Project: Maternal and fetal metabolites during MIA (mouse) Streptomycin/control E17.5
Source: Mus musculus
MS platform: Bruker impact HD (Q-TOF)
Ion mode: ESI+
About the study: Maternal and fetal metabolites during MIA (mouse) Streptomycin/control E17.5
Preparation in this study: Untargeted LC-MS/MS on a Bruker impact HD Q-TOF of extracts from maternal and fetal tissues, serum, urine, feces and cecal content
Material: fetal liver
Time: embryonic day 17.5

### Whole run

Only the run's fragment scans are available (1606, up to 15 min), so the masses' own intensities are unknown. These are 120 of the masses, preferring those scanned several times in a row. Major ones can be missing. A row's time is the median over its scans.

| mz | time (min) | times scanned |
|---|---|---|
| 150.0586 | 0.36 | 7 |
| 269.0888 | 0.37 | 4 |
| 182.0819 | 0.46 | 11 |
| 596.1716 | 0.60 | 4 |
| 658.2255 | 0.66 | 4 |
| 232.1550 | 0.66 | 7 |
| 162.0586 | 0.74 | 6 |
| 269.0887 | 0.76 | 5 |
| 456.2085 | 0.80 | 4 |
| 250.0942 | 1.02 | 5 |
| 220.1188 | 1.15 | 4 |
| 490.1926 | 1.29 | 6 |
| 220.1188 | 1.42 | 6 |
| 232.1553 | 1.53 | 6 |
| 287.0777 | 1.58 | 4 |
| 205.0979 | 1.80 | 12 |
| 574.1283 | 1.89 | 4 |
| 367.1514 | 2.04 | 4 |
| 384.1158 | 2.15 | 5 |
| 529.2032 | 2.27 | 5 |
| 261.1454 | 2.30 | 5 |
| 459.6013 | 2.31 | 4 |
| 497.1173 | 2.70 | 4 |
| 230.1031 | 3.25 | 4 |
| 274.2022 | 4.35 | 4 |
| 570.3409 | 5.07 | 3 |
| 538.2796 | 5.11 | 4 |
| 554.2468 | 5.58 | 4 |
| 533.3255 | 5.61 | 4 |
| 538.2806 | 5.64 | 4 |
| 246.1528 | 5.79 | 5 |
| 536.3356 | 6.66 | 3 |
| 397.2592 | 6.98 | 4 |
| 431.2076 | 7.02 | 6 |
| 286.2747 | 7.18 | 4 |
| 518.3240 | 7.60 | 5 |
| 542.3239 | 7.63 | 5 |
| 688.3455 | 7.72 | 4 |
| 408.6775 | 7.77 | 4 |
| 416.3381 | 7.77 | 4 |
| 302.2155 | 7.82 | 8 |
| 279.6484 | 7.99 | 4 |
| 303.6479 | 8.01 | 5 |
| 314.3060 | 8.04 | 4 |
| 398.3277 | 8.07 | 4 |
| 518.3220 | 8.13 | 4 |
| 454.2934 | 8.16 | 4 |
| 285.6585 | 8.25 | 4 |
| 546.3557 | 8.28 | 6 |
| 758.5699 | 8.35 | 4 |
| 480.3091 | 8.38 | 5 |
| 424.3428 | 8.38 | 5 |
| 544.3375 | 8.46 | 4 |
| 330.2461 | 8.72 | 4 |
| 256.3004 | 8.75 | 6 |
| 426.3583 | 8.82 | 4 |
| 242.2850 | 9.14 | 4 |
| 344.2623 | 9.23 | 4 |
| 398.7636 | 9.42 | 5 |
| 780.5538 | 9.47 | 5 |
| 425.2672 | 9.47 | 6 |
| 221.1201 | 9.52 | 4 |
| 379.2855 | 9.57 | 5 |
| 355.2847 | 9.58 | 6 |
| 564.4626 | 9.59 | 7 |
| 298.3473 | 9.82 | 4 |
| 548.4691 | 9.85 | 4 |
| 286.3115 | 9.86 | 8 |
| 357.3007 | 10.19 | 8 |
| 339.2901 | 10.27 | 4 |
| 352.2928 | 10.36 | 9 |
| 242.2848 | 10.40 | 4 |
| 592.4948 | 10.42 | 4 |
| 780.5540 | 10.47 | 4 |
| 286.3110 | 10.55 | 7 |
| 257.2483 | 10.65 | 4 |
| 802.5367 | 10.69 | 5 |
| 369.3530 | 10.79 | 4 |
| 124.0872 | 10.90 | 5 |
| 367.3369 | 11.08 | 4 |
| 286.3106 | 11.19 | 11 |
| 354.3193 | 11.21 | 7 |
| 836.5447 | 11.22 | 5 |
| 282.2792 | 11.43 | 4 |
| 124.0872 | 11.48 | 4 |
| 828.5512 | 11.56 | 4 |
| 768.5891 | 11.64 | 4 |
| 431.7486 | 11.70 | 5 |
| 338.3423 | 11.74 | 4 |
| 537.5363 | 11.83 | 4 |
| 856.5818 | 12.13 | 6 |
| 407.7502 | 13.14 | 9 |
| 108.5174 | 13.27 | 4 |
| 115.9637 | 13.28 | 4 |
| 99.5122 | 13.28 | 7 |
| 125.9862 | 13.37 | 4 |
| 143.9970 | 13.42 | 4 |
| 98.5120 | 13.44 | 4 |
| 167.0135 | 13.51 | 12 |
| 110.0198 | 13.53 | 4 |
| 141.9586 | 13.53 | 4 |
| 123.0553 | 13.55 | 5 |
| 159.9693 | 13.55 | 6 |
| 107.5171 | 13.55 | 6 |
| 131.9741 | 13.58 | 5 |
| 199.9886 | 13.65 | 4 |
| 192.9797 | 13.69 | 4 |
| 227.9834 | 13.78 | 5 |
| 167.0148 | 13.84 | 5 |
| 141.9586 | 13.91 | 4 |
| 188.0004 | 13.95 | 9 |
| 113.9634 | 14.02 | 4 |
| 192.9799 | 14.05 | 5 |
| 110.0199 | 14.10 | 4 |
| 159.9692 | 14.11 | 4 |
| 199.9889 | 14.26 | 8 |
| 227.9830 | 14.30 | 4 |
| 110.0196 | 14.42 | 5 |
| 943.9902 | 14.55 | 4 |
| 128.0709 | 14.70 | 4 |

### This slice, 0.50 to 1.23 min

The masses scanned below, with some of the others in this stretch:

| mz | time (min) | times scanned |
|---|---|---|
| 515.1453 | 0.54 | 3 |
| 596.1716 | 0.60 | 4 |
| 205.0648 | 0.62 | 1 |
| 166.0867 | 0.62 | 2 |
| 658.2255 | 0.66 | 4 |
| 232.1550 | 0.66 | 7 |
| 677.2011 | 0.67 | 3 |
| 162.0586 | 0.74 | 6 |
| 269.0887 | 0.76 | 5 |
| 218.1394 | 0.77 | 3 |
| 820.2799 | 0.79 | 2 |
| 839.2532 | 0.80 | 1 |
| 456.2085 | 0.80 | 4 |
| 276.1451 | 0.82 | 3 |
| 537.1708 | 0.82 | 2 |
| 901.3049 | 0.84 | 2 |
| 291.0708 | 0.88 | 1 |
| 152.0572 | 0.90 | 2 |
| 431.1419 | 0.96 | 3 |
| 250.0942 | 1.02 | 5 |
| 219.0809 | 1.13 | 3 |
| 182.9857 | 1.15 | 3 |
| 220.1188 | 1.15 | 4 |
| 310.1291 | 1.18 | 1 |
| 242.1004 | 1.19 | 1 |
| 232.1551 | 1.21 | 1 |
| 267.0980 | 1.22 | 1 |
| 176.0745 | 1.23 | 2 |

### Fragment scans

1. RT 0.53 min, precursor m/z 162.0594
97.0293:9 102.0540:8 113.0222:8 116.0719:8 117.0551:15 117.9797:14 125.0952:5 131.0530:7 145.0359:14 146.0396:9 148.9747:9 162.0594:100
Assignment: The ion is C6H12NO2S+. This scan alone may not settle the call.

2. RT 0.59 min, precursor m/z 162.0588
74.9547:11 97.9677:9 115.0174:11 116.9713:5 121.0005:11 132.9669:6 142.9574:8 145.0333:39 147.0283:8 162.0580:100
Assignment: The ion is C6H12NO2S+. This scan alone may not settle the call.

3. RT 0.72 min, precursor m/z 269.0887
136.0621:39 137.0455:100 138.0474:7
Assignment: Best structure, with high confidence: Inosine, O=c1nc[nH]c2c1ncn2C1OC(CO)C(O)C1O (C10H12N4O5, [M+H]+).
Assigned peaks: 137.0455: C5H5N4O+ (piece *n1cnc2c(=O)nc[nH]c21)
Chance of each structure for C10H12N4O5 [M+H]+: 91% Inosine, O=c1nc[nH]c2c1ncn2C1OC(CO)C(O)C1O; 9% other

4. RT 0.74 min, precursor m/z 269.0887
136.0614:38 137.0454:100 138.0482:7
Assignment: Best structure, with high confidence: Inosine, O=c1nc[nH]c2c1ncn2C1OC(CO)C(O)C1O (C10H12N4O5, [M+H]+). Class: Purine nucleosides.
Assigned peaks: 137.0454: C5H5N4O+ (piece *n1cnc2c(=O)nc[nH]c21); 136.0614: C4H10NO4+ (C6H3N3O lost)
Chance of each structure for C10H12N4O5 [M+H]+: 91% Inosine, O=c1nc[nH]c2c1ncn2C1OC(CO)C(O)C1O; 9% other

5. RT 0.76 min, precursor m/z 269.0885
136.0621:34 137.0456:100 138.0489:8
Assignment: Best structure, with high confidence: Inosine, O=c1nc[nH]c2c1ncn2C1OC(CO)C(O)C1O (C10H12N4O5, [M+H]+).
Assigned peaks: 137.0456: C5H5N4O+ (piece *n1cnc2c(=O)nc[nH]c21)
Chance of each structure for C10H12N4O5 [M+H]+: 91% Inosine, O=c1nc[nH]c2c1ncn2C1OC(CO)C(O)C1O; 9% other

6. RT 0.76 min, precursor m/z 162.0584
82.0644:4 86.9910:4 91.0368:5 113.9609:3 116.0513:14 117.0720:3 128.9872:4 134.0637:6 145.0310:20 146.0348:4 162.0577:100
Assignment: C6H12NO2S+; most likely C6H11NO2S as [M+H]+. No structure assigned.
Assigned peaks: 162.0577: precursor; 145.0310: C6H9O2S+ (NH3 lost); 134.0637: C5H12NOS+ (CO lost); 86.9910: C3H3OS+ (C3H9NO lost); 82.0644: C5H8N+ (CH4O2S lost)
Chance of each structure for C6H11NO2S [M+H]+: 39% NC1(C(=O)O)CCSCC1; 9% CC1(C)NC(C(=O)O)CS1; 4% S-allyl-L-cysteine, C=CCSCC(N)C(=O)O; 48% other

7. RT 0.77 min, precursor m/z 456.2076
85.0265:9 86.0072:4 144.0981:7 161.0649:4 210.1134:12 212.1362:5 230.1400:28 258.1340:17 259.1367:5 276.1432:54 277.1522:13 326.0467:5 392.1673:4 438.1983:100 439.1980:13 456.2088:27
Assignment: C18H34NO12+; most likely C18H33NO12 as [M+H]+. No structure assigned.
Assigned peaks: 456.2088: precursor; 438.1983: C18H32NO11+ (H2O lost); 276.1432: C12H22NO6+ (C6H12O6 lost); 258.1340: C12H20NO5+ (C6H14O7 lost); 230.1400: C11H20NO4+; 210.1134: C11H16NO3+

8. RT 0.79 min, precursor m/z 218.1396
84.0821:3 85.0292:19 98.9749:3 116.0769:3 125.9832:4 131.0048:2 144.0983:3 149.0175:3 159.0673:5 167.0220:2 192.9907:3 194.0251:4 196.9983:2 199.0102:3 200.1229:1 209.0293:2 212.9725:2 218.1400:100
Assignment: The ion is C10H20NO4+.

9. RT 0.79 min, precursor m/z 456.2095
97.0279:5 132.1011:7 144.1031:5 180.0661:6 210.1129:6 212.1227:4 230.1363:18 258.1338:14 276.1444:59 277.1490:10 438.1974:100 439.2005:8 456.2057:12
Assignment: C18H34NO12+; most likely C18H33NO12 as [M+H]+. No structure assigned.
Assigned peaks: 456.2057: precursor; 438.1974: C18H32NO11+ (H2O lost); 276.1444: C12H22NO6+ (C6H12O6 lost); 258.1338: C12H20NO5+ (C6H14O7 lost); 210.1129: C11H16NO3+; 180.0661: C9H10NO3+; 144.1031: C7H14NO2+; 132.1011: C6H14NO2+; 97.0279: C5H5O2+

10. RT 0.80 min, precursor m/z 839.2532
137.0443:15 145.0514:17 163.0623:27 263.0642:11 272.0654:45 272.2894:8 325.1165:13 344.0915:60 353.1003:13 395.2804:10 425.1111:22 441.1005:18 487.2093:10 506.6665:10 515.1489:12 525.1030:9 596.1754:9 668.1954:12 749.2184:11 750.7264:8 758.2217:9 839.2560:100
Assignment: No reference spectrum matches. No formula scored well. Precursor loses C12H20O10 to 515.1489.

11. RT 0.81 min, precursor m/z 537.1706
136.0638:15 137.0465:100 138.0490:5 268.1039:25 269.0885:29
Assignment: Appears at about the same time as scan 3, and the two masses fit one molecule, C10H12N4O5, as [M+H]+ there and [2M+H]+ here. That would make the ion C20H25N8O10+.
Assigned peaks: 137.0465: C5H5N4O+

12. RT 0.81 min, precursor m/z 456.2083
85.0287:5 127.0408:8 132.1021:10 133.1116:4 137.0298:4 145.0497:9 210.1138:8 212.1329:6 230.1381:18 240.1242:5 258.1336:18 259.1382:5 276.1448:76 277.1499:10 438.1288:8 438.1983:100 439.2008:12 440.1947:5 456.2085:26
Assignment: C18H34NO12+; most likely C18H33NO12 as [M+H]+. No structure assigned.
Assigned peaks: 456.2085: precursor; 438.1983: C18H32NO11+ (H2O lost); 276.1448: C12H22NO6+ (C6H12O6 lost); 258.1336: C12H20NO5+ (C6H14O7 lost); 240.1242: C12H18NO4+; 230.1381: C11H20NO4+; 210.1138: C11H16NO3+; 145.0497: C6H9O4+; 132.1021: C6H14NO2+; 85.0287: C4H5O2+

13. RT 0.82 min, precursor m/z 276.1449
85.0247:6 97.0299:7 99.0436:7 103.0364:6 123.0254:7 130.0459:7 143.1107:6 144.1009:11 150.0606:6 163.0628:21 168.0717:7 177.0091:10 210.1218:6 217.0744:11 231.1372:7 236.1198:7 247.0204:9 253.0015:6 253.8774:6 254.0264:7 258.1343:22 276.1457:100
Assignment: Best ion formula, uncertain: C12H22NO6+. This scan alone may not settle the call.

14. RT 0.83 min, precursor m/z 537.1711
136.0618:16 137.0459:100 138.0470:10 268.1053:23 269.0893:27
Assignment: Comes out with scan 3, and the two masses fit one molecule, C10H12N4O5, as [M+H]+ there and [2M+H]+ here. That would make the ion C20H25N8O10+.
Assigned peaks: 137.0459: C5H5N4O+; 136.0618: C5H6N5+

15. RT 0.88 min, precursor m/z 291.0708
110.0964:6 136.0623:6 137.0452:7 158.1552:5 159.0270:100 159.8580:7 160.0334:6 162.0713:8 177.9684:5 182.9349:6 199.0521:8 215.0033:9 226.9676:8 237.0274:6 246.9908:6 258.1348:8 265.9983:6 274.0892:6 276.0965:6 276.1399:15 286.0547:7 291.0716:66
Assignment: [M+Na]+ of C10H12N4O5, probably Inosine, O=c1nc[nH]c2c1ncn2C1OC(CO)C(O)C1O. Class: Purine nucleosides. This ion alone may not settle the call.
Assigned peaks: 291.0716: precursor; 159.0270: C5H4N4NaO+ (C5H8O4 lost); 110.0964: C7H12N+ (C3N3NaO5 lost)

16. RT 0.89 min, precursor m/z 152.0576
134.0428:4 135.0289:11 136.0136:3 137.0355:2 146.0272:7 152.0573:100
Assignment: Best ion formula, uncertain: C5H6N5O+.

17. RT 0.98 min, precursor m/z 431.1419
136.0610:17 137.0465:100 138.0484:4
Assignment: C16H23N4O10+; most likely C16H22N4O10 as [M+H]+. No structure assigned.
Assigned peaks: 137.0465: C5H5N4O+; 136.0610: C4H10NO4+

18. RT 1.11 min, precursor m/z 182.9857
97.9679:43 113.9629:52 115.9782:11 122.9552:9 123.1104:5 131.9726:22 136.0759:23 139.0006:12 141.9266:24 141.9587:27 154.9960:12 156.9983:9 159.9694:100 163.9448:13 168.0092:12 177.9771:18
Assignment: Reads as inorganic or metal-containing ion.

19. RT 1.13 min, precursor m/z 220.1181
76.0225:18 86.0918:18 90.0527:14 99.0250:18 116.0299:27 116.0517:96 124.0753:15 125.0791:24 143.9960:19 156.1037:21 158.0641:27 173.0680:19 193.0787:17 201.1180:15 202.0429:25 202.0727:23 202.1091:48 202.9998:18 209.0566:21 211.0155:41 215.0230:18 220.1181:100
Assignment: Best ion formula, uncertain: C9H18NO5+.

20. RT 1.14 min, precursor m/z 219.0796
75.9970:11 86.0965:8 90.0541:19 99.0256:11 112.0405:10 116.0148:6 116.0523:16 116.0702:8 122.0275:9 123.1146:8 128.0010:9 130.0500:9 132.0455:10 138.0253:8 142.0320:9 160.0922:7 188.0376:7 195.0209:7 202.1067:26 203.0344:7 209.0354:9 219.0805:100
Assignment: Best ion formula, uncertain: C8H15N2O3S+. The call may need more than this one scan.
Assigned peaks: 219.0805: precursor; 188.0376: C7H10NO3S+ (CH5N lost); 142.0320: C6H8NOS+ (C2H7NO2 lost); 132.0455: C8H6NO+; 130.0500: C5H8NO3+ (C3H7NS lost); 122.0275: C3H8NO2S+ (C5H7NO lost); 116.0702: C5H10NO2+ (C3H5NOS lost); 116.0523: C5H10NS+ (C3H5NO3 lost); 112.0405: C5H6NO2+ (C3H9NOS lost); 99.0256: C5H7S+ (C3H8N2O3 lost); 90.0541: C3H8NO2+ (C5H7NOS lost); 86.0965: C5H12N+ (C3H3NO3S lost)

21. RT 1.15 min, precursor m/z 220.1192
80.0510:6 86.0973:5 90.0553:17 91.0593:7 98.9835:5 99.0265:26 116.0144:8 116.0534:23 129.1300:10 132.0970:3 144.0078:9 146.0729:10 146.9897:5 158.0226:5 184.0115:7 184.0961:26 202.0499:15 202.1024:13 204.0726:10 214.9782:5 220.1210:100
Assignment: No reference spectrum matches. No formula scored well. Small ions: 90.0553 C3H8NO2+, 86.0973 C5H12N+.

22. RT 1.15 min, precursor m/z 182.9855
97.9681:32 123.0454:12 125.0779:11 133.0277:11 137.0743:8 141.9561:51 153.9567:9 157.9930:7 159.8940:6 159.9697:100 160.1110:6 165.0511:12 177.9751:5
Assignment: Reads as inorganic or metal-containing ion.

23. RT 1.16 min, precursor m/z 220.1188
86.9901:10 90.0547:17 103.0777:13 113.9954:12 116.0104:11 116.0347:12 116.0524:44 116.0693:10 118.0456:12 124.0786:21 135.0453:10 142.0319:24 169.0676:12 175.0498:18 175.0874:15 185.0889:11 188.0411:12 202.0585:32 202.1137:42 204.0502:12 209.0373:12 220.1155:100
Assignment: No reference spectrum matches. No formula scored well. Small ions: 90.0547 C3H8NO2+.

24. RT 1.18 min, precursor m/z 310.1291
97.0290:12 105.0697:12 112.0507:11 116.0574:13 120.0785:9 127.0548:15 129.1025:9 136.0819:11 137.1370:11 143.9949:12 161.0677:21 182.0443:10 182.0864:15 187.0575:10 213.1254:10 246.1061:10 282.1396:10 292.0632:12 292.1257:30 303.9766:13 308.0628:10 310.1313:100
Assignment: Best ion formula, uncertain: C15H20NO6+. This scan alone may not settle the call.

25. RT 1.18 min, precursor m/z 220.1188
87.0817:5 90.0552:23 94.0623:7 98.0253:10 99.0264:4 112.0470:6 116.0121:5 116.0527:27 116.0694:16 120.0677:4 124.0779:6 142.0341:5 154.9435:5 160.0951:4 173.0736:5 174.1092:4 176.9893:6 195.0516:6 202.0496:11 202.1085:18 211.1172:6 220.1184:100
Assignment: Best ion formula, uncertain: C9H18NO5+.

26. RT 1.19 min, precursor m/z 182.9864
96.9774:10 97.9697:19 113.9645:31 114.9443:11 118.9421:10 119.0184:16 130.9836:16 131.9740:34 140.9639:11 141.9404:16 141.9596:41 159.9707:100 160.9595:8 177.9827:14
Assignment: Reads as inorganic or metal-containing ion.

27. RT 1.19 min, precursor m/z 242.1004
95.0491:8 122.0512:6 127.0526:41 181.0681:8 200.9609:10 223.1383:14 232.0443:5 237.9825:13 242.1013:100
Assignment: Best ion formula, uncertain: C9H17NNaO5+. This ion alone may not settle the call.

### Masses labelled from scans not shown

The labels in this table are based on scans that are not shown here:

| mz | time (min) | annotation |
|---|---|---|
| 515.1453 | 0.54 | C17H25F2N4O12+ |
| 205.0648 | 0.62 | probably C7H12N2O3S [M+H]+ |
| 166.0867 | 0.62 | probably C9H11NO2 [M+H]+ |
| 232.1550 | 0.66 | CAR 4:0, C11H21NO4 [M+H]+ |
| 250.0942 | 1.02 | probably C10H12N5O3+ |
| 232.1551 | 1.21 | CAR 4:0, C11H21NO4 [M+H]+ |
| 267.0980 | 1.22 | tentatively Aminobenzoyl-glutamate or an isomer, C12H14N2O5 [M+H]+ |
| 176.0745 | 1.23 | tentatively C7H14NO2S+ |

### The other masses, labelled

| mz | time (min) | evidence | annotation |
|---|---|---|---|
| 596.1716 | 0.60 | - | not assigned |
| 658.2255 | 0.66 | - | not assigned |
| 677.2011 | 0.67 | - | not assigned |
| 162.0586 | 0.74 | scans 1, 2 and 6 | probably C6H11NO2S [M+H]+ |
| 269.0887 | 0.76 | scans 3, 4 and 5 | Inosine, C10H12N4O5 [M+H]+ |
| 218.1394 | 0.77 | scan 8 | probably C10H20NO4+ |
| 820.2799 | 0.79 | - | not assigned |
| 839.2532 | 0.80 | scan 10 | not assigned |
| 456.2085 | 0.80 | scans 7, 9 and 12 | probably C18H33NO12 [M+H]+ |
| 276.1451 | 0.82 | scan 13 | tentatively C12H22NO6+ |
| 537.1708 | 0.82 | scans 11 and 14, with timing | probably [2M+H]+ of the molecule that gives 269.0887 (Inosine) |
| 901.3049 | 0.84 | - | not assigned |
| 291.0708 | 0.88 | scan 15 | likely Inosine, C10H12N4O5 [M+Na]+ |
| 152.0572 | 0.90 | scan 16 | tentatively C5H6N5O+ |
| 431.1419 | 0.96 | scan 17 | probably C16H22N4O10 [M+H]+ |
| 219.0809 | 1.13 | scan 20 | tentatively C8H15N2O3S+ |
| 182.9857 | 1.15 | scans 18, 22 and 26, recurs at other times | probably an inorganic or metal-containing ion (perhaps background, or a peak's tail) |
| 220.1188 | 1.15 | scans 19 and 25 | tentatively C9H18NO5+ |
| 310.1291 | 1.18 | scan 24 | tentatively C15H20NO6+ |
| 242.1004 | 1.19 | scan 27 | tentatively C9H17NNaO5+ |

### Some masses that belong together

- At 0.76 min, 2 masses probably come from one molecule, Inosine (C10H12N4O5): 269.0887 [M+H]+ and 537.1708 [2M+H]+.